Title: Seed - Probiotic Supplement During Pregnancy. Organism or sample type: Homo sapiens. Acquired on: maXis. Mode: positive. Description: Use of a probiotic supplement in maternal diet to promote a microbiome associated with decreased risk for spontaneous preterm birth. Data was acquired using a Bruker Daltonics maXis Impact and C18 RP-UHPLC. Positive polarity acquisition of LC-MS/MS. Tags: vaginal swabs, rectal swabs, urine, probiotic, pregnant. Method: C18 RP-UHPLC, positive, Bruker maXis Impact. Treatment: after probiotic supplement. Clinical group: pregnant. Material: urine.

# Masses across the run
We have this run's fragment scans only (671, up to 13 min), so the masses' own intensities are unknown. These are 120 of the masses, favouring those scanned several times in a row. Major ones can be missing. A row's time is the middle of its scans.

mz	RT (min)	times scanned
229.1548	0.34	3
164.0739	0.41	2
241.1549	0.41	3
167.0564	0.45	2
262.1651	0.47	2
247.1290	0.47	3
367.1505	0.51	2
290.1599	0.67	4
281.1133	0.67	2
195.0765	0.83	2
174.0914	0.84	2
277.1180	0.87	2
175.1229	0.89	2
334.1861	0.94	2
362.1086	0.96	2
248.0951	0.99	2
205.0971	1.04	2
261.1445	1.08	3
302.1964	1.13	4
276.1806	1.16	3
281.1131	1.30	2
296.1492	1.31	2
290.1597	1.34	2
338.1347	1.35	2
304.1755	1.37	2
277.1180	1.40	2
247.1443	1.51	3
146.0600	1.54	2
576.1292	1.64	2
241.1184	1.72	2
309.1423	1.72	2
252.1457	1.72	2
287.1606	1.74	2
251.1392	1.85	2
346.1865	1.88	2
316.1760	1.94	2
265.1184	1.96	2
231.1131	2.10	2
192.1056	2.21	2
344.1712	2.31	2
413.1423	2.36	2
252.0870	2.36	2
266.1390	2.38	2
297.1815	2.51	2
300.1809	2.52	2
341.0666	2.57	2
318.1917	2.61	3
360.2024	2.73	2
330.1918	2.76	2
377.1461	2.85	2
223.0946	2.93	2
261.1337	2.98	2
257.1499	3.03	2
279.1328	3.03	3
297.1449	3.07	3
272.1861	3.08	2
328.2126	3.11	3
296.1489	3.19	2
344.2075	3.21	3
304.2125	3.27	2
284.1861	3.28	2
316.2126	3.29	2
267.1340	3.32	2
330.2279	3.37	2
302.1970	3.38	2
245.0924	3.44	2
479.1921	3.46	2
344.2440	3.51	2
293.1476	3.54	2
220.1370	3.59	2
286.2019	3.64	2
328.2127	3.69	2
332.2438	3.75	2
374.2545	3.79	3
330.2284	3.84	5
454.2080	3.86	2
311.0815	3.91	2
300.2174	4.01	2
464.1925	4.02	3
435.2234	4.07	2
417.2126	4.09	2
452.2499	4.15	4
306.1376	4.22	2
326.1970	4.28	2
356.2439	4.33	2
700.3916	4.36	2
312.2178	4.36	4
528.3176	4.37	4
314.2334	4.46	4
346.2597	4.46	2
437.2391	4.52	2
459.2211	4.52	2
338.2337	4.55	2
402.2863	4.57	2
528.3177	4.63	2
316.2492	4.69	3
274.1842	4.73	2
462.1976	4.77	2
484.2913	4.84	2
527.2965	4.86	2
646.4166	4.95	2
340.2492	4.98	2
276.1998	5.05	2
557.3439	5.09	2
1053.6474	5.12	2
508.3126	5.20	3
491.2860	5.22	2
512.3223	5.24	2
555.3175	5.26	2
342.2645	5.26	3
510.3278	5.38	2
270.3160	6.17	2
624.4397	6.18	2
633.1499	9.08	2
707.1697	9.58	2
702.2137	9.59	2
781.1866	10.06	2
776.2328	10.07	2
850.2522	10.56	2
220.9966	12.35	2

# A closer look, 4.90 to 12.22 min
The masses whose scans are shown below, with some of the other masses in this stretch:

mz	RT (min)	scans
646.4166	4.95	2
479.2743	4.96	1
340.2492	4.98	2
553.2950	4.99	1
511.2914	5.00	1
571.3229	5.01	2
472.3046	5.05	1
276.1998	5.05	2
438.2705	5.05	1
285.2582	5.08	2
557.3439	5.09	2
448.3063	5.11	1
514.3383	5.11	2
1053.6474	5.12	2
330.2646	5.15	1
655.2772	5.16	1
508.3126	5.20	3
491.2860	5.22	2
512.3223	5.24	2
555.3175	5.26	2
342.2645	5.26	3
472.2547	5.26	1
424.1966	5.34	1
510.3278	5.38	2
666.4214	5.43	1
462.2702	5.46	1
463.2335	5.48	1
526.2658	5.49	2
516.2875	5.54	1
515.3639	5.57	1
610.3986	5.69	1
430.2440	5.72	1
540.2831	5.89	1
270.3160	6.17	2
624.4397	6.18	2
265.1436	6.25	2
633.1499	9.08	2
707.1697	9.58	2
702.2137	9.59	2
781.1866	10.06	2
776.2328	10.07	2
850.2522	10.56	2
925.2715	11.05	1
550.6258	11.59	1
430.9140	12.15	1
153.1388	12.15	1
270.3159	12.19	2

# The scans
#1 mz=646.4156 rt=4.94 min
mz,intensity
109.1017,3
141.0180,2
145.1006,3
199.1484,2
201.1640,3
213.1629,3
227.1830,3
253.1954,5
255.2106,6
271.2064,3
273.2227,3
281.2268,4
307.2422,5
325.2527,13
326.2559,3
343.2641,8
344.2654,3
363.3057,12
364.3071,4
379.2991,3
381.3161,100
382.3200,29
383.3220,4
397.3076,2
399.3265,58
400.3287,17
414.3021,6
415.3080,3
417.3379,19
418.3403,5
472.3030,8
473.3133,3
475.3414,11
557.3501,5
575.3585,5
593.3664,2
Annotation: Likely formula C33H56O11 ([M+NH4]+, ion C33H60NO11+).

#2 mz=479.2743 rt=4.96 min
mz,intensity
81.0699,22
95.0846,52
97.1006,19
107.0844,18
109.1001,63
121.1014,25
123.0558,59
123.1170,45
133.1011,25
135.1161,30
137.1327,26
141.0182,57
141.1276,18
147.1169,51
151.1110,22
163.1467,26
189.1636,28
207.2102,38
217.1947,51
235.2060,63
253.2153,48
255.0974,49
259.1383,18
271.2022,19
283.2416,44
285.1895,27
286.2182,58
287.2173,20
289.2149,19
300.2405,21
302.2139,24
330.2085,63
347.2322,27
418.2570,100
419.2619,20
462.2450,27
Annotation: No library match. No formula scored well. Precursor loses C5H8O4 to 347.2322. Low-mass fragments fit 147.1169 C11H15+, 141.1276 C9H17O+, 137.1327 C10H17+, 133.1011 C10H13+, 123.1170 C9H15+, 123.0558 C6H7N2O+, 121.1014 C9H13+, 97.1006 C7H13+, 81.0699 C6H9+.

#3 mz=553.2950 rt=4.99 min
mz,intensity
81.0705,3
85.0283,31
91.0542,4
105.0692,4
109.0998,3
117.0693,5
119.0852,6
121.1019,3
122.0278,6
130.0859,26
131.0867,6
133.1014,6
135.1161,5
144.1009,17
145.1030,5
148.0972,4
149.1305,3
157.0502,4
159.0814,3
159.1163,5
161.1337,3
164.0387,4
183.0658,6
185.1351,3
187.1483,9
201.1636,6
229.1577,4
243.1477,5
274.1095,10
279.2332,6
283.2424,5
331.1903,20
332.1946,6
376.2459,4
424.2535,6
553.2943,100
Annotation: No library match. No formula scored well. Precursor loses C5H7NO3 to 424.2535. Low-mass fragments fit 159.1163 C12H15+, 148.0972 C6H14NO3+, 133.1014 C10H13+, 121.1019 C9H13+, 119.0852 C9H11+, 117.0693 C9H9+, 105.0692 C8H9+, 91.0542 C7H7+, 85.0283 C4H5O2+, 81.0705 C6H9+.

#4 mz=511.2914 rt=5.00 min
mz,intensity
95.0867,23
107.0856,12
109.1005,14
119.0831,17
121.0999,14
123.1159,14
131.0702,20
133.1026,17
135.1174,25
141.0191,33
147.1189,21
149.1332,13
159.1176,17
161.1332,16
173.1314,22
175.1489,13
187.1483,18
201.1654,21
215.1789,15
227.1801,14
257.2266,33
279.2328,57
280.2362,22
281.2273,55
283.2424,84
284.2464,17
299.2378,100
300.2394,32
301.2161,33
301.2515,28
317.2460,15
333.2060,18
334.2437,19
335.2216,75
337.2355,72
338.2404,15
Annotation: Likely formula C27H42O9 ([M+H]+, ion C27H43O9+). Confidence 0.89.
Peak assignments: m/z 335.2216 C20H31O4+; m/z 333.2060 C20H29O4+; m/z 301.2515 C21H33O+; m/z 301.2161 C20H29O2+; m/z 299.2378 C21H31O+; m/z 283.2424 C21H31+; m/z 281.2273 C21H29+; m/z 279.2328 C18H31O2+; m/z 257.2266 C19H29+; m/z 227.1801 C17H23+; m/z 215.1789 C16H23+; m/z 187.1483 C14H19+; m/z 175.1489 C13H19+; m/z 161.1332 C12H17+; m/z 159.1176 C12H15+; m/z 149.1332 C11H17+; m/z 141.0191 C6H5O4+; m/z 135.1174 C10H15+; m/z 131.0702 C6H11O3+; m/z 123.1159 C9H15+; m/z 109.1005 C8H13+; m/z 107.0856 C8H11+
Candidates for C27H42O9 [M+H]+, with the chance of each: 17alpha-hydroxypregnanolone glucuronide, CC(=O)C1(O)CCC2C3CCC4CC(OC5OC(C(=O)O)C(O)C(O)C5O)CCC4(C)C3CCC21C 0.38; CC12CCC(O)CC1CCC1C2CCC2(C)C(C(=O)COC3OC(C(=O)O)C(O)C(O)C3O)CCC12 0.06; not listed 0.56

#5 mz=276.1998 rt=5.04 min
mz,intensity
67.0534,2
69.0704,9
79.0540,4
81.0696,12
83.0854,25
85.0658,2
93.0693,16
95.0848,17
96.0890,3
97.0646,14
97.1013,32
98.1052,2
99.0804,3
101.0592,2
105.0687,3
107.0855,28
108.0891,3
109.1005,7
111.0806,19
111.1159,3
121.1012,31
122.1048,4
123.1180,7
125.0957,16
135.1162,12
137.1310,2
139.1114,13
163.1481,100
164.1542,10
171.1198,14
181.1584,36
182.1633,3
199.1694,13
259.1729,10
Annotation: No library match. Tentative formulas, best first: C14H30NO2S+ 0.78. Top candidate: [M+H]+ of C14H29NO2S. If C14H30NO2S+: fragment formulas: 259.1729 C14H27O2S+, 199.1694 C12H23O2+, 181.1584 C12H21O+, 171.1198 C10H19S+, 163.1481 C12H19+, 139.1114 C9H15O+, 135.1162 C10H15+, 125.0957 C8H13O+, 121.1012 C9H13+, 111.0806 C7H11O+, 109.1005 C8H13+, 107.0855 C8H11+, 97.1013 C7H13+, 97.0646 C6H9O+, 95.0848 C7H11+, 93.0693 C7H9+, 83.0854 C6H11+, 81.0696 C6H9+, 79.0540 C6H7+, 69.0704 C5H9+. Precursor loses NH3 to 259.1729.

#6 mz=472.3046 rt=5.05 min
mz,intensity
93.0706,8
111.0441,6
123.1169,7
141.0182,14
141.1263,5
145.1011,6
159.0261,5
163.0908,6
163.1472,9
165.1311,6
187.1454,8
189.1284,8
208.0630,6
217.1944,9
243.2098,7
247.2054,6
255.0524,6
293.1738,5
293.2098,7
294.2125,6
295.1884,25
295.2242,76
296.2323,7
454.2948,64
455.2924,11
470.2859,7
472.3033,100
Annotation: Tentative composition C26H43NNaO5+. Confidence 0.59.
Peak assignments: m/z 472.3033 C26H43NNaO5+ precursor; m/z 454.2948 C26H41NNaO4+ (H2O lost); m/z 295.2242 C16H32NaO3+; m/z 295.1884 C15H28NaO4+; m/z 293.2098 C16H30NaO3+; m/z 293.1738 C17H25O4+; m/z 247.2054 C17H27O+; m/z 243.2098 C18H27+; m/z 217.1944 C16H25+; m/z 189.1284 C13H17O+; m/z 163.1472 C12H19+; m/z 159.0261 C4H8NaO5+; m/z 145.1011 C11H13+; m/z 141.0182 C6H5O4+; m/z 123.1169 C9H15+; m/z 111.0441 C6H7O2+; m/z 93.0706 C7H9+

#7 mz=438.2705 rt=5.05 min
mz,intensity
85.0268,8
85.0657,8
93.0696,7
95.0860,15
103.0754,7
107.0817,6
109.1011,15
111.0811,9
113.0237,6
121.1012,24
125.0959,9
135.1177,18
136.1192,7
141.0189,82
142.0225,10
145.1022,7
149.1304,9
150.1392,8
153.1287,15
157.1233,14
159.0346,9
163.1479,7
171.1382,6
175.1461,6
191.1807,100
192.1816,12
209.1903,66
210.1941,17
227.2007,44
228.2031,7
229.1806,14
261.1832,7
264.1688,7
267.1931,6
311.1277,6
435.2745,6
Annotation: Likely formula C20H36O9 ([M+NH4]+, ion C20H40NO9+). Confidence 0.93.
Peak assignments: m/z 229.1806 C13H25O3+; m/z 227.2007 C14H27O2+; m/z 209.1903 C14H25O+; m/z 171.1382 C10H19O2+; m/z 163.1479 C12H19+; m/z 157.1233 C9H17O2+; m/z 141.0189 C6H5O4+; m/z 135.1177 C10H15+; m/z 125.0959 C8H13O+; m/z 121.1012 C9H13+; m/z 113.0237 C5H5O3+; m/z 111.0811 C7H11O+; m/z 109.1011 C8H13+; m/z 103.0754 C5H11O2+; m/z 95.0860 C7H11+; m/z 93.0696 C7H9+; m/z 85.0657 C5H9O+

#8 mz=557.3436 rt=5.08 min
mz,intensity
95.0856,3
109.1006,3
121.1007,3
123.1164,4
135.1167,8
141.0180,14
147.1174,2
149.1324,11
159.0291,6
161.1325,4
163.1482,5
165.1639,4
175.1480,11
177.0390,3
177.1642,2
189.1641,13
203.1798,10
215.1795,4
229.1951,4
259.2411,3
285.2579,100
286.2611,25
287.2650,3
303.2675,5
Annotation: Likely formula C28H45NO9 ([M+NH4]+, ion C28H49N2O9+). Confidence 0.76.
Peak assignments: m/z 303.2675 C21H35O+; m/z 285.2579 C21H33+; m/z 229.1951 C17H25+; m/z 203.1798 C15H23+; m/z 189.1641 C14H21+; m/z 175.1480 C13H19+; m/z 165.1639 C12H21+; m/z 163.1482 C12H19+; m/z 161.1325 C12H17+; m/z 159.0291 C6H7O5+; m/z 149.1324 C11H17+; m/z 141.0180 C6H5O4+; m/z 135.1167 C10H15+; m/z 123.1164 C9H15+
Candidates for C28H45NO9 [M+NH4]+, with the chance of each: CC(OC1OC(C(=O)O)C(O)C(O)C1O)C1CCC2C3CCC4CC(OC(N)=O)CCC4(C)C3CCC12C (in silico) 0.07; CC(OC(N)=O)C1CCC2C3CCC4CC(OC5OC(C(=O)O)C(O)C(O)C5O)CCC4(C)C3CCC12C (in silico) 0.03; not listed 0.90

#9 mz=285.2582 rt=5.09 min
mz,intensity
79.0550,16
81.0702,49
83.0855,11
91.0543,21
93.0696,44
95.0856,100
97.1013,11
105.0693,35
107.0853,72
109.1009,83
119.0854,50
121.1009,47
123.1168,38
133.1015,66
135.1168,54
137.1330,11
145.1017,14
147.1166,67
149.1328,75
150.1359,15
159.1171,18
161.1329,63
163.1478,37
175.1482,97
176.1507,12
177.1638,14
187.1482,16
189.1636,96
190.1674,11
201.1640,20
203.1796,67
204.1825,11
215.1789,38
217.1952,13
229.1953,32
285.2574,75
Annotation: Composition C21H33+; not identified further. Possibly formed in the source. Confidence 1.00.
Peak assignments: m/z 285.2574 C21H33+ precursor; m/z 229.1953 C17H25+ (C4H8 lost); m/z 217.1952 C16H25+ (C5H8 lost); m/z 215.1789 C16H23+ (C5H10 lost); m/z 203.1796 C15H23+ (C6H10 lost); m/z 201.1640 C15H21+ (C6H12 lost); m/z 189.1636 C14H21+ (C7H12 lost); m/z 187.1482 C14H19+ (C7H14 lost); m/z 177.1638 C13H21+; m/z 175.1482 C13H19+; m/z 163.1478 C12H19+; m/z 161.1329 C12H17+; m/z 159.1171 C12H15+; m/z 149.1328 C11H17+; m/z 147.1166 C11H15+; m/z 145.1017 C11H13+; m/z 137.1330 C10H17+; m/z 135.1168 C10H15+; m/z 133.1015 C10H13+; m/z 123.1168 C9H15+; m/z 121.1009 C9H13+; m/z 119.0854 C9H11+; m/z 109.1009 C8H13+; m/z 107.0853 C8H11+; m/z 105.0693 C8H9+; m/z 97.1013 C7H13+; m/z 95.0856 C7H11+; m/z 93.0696 C7H9+; m/z 91.0543 C7H7+; m/z 83.0855 C6H11+; m/z 81.0702 C6H9+; m/z 79.0550 C6H7+

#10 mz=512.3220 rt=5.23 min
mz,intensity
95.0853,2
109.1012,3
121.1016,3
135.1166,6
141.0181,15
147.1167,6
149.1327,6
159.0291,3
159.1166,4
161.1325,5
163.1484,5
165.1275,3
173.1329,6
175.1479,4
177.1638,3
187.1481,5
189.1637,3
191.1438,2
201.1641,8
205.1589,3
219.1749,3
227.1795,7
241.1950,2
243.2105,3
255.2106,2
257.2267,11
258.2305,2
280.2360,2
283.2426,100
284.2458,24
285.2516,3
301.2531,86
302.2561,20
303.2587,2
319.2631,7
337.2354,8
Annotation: Likely formula C27H42O8 ([M+NH4]+, ion C27H46NO8+). Confidence 0.97.
Peak assignments: m/z 319.2631 C21H35O2+; m/z 301.2531 C21H33O+; m/z 283.2426 C21H31+; m/z 257.2267 C19H29+; m/z 227.1795 C17H23+; m/z 201.1641 C15H21+; m/z 187.1481 C14H19+; m/z 175.1479 C13H19+; m/z 173.1329 C13H17+; m/z 163.1484 C12H19+; m/z 161.1325 C12H17+; m/z 159.1166 C12H15+; m/z 149.1327 C11H17+; m/z 147.1167 C11H15+; m/z 141.0181 C6H5O4+; m/z 135.1166 C10H15+
Candidates for C27H42O8 [M+NH4]+, with the chance of each: CC(=O)C1CCC2C3CCC4CC(OC5OC(C(=O)O)C(O)C(O)C5O)CCC4(C)C3CCC12C (in silico) 0.19; not listed 0.81

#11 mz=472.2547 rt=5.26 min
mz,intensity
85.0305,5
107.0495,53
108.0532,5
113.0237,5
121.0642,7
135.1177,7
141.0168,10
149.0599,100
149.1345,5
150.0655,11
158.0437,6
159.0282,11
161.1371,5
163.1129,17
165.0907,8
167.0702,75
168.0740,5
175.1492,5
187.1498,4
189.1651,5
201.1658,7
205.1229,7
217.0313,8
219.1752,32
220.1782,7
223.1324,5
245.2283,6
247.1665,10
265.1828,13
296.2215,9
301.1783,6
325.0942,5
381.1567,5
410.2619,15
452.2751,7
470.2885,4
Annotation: Likely formula C23H34O9 ([M+NH4]+, ion C23H38NO9+). Confidence 0.87.
Peak assignments: m/z 296.2215 C17H30NO3+; m/z 223.1324 C13H19O3+; m/z 219.1752 C15H23O+; m/z 205.1229 C13H17O2+; m/z 175.1492 C13H19+; m/z 167.0702 C9H11O3+; m/z 165.0907 C10H13O2+; m/z 159.0282 C6H7O5+; m/z 149.0599 C9H9O2+; m/z 135.1177 C10H15+; m/z 121.0642 C8H9O+; m/z 113.0237 C5H5O3+; m/z 107.0495 C7H7O+
Candidates for C23H34O9 [M+NH4]+, with the chance of each: CC(C)(C)c1cc(CCC(=O)OC2OC(C(=O)O)C(O)C(O)C2O)cc(C(C)(C)C)c1O (in silico) 0.19; not listed 0.81

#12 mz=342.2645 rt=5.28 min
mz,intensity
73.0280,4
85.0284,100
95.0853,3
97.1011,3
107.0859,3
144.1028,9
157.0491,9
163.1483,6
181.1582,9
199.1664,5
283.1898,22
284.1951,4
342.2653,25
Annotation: Level 3: CAR 12:1 | C19H35NO4 | [M+H]+.
Peak assignments: m/z 342.2653 C19H36NO4+ precursor; m/z 283.1898 C16H27O4+ (C3H9N lost); m/z 181.1582 C12H21O+; m/z 163.1483 C12H19+; m/z 157.0491 C7H9O4+; m/z 144.1028 C7H14NO2+; m/z 85.0284 C4H5O2+; m/z 73.0280 C3H5O2+

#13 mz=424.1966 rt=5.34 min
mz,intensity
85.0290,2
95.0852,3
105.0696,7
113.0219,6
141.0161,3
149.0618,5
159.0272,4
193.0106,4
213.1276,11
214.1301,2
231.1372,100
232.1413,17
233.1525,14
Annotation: Likely formula C21H26O8 ([M+NH4]+, ion C21H30NO8+). Confidence 0.72.
Peak assignments: m/z 231.1372 C15H19O2+; m/z 213.1276 C15H17O+; m/z 105.0696 C8H9+

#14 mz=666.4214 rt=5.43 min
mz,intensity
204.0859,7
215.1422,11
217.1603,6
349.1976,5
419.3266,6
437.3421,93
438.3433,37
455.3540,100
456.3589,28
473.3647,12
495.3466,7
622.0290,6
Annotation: Tentative composition C36H60NO10+. Confidence 0.84.
Peak assignments: m/z 437.3421 C30H45O2+; m/z 215.1422 C15H19O+; m/z 204.0859 C8H14NO5+

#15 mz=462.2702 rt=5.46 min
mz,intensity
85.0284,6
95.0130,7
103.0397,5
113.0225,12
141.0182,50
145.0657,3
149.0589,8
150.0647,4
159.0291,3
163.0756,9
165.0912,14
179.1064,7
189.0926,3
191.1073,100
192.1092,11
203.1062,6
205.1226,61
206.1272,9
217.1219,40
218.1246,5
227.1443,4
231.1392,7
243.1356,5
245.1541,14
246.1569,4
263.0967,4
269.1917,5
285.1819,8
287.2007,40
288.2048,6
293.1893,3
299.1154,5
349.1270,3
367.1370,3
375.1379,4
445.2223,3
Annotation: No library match. No formula scored well. Low-mass fragments fit 95.0130 C5H3O2+, 85.0284 C4H5O2+.

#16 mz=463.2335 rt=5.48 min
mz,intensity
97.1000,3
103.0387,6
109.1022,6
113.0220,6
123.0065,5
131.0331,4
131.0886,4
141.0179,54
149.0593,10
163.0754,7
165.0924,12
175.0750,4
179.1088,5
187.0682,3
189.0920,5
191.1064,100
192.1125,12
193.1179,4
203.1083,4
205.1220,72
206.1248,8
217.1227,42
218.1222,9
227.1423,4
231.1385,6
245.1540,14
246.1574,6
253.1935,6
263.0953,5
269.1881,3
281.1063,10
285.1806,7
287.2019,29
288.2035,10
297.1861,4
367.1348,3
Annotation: Composition C25H35O8+; not identified further. Confidence 0.98.
Peak assignments: m/z 297.1861 C20H25O2+; m/z 287.2019 C19H27O2+; m/z 245.1540 C16H21O2+; m/z 231.1385 C15H19O2+; m/z 227.1423 C16H19O+; m/z 217.1227 C14H17O2+; m/z 205.1220 C13H17O2+; m/z 191.1064 C12H15O2+; m/z 189.0920 C12H13O2+; m/z 175.0750 C11H11O2+; m/z 163.0754 C10H11O2+; m/z 149.0593 C9H9O2+; m/z 141.0179 C6H5O4+; m/z 103.0387 C4H7O3+

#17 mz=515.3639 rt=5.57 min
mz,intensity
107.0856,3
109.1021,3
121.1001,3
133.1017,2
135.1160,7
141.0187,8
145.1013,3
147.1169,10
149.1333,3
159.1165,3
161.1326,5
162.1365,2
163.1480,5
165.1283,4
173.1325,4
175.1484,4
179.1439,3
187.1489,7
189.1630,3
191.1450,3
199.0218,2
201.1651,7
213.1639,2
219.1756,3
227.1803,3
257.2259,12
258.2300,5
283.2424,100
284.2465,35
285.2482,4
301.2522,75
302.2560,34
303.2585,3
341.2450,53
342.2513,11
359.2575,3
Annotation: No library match. No formula scored well. Low-mass fragments fit 163.1480 C12H19+, 161.1326 C12H17+, 147.1169 C11H15+, 141.0187 C6H5O4+.

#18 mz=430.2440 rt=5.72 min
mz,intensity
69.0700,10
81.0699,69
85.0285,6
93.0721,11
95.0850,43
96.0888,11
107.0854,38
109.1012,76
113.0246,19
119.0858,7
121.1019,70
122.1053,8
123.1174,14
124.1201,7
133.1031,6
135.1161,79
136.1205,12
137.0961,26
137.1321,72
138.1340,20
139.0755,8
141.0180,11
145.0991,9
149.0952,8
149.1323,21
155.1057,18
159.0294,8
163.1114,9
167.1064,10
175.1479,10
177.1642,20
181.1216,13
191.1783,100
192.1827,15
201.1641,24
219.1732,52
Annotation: Likely formula C21H32O8 ([M+NH4]+, ion C21H36NO8+). Confidence 0.94.
Peak assignments: m/z 201.1641 C15H21+; m/z 181.1216 C11H17O2+; m/z 177.1642 C13H21+; m/z 175.1479 C13H19+; m/z 167.1064 C10H15O2+; m/z 163.1114 C11H15O+; m/z 159.0294 C6H7O5+; m/z 149.1323 C11H17+; m/z 149.0952 C10H13O+; m/z 141.0180 C6H5O4+; m/z 139.0755 C8H11O2+; m/z 137.1321 C10H17+; m/z 137.0961 C9H13O+; m/z 135.1161 C10H15+; m/z 123.1174 C9H15+; m/z 121.1019 C9H13+; m/z 119.0858 C9H11+; m/z 109.1012 C8H13+; m/z 107.0854 C8H11+; m/z 95.0850 C7H11+; m/z 85.0285 C4H5O2+; m/z 81.0699 C6H9+; m/z 69.0700 C5H9+

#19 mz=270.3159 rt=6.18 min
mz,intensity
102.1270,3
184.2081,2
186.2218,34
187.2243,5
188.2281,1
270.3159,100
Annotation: Composition C18H40N+; not identified further. Confidence 1.00.
Peak assignments: m/z 270.3159 C18H40N+ precursor; m/z 186.2218 C12H28N+ (C6H12 lost); m/z 102.1270 C6H16N+

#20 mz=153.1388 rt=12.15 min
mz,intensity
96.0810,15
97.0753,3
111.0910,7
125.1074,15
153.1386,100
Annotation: Composition C9H17N2+; not identified further. Confidence 1.00.
Peak assignments: m/z 153.1386 C9H17N2+ precursor; m/z 125.1074 C7H13N2+ (C2H4 lost); m/z 111.0910 C6H11N2+ (C3H6 lost); m/z 97.0753 C5H9N2+ (C4H8 lost); m/z 96.0810 C6H10N+ (C3H7N lost)

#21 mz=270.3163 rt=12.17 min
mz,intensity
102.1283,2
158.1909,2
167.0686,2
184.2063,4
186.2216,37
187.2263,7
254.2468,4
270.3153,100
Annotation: Composition C18H40N+; not identified further. Confidence 1.00. Class: Organonitrogen compounds.
Peak assignments: m/z 270.3153 C18H40N+ precursor; m/z 186.2216 C12H28N+ (C6H12 lost); m/z 184.2063 C12H26N+ (C6H14 lost); m/z 158.1909 C10H24N+; m/z 102.1283 C6H16N+

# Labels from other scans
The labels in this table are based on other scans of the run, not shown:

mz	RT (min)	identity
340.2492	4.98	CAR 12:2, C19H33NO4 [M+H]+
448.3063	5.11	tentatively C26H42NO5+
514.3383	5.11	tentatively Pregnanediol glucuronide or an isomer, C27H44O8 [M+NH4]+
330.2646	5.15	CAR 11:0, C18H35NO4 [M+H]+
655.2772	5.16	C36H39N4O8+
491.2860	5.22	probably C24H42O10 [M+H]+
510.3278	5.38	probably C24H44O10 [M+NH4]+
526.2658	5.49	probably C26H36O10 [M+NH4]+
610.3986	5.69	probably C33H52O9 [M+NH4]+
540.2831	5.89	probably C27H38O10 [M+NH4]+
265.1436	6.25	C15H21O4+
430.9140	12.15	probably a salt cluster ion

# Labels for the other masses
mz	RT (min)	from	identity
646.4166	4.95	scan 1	probably C33H56O11 [M+NH4]+
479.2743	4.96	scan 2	no label
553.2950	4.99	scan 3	no label
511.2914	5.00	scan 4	probably C27H42O9 [M+H]+
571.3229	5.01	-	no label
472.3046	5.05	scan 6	tentatively C26H43NNaO5+
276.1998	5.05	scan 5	no label
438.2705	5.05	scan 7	probably C20H36O9 [M+NH4]+
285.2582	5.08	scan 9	C21H33+
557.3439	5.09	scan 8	probably C28H45NO9 [M+NH4]+
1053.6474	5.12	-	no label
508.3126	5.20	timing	probably [M+NH4]+ of the molecule that gives 491.2860 (C24H42O10)
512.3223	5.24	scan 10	probably C27H42O8 [M+NH4]+
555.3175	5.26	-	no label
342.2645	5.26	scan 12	CAR 12:1, C19H35NO4 [M+H]+
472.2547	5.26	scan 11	probably C23H34O9 [M+NH4]+
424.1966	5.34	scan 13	probably C21H26O8 [M+NH4]+
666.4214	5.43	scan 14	tentatively C36H60NO10+
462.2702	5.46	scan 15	no label
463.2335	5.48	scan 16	C25H35O8+
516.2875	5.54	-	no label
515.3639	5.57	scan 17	no label
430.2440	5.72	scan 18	probably C21H32O8 [M+NH4]+
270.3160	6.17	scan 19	C18H40N+
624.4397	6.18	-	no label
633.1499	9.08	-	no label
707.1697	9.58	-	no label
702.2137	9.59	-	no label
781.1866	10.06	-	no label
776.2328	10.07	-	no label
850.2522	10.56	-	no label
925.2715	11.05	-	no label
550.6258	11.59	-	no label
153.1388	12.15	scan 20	C9H17N2+
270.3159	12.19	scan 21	C18H40N+

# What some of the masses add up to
- At 5.22 min, 2 masses probably come from one molecule, C24H42O10: 491.2860 [M+H]+ and 508.3126 [M+NH4]+.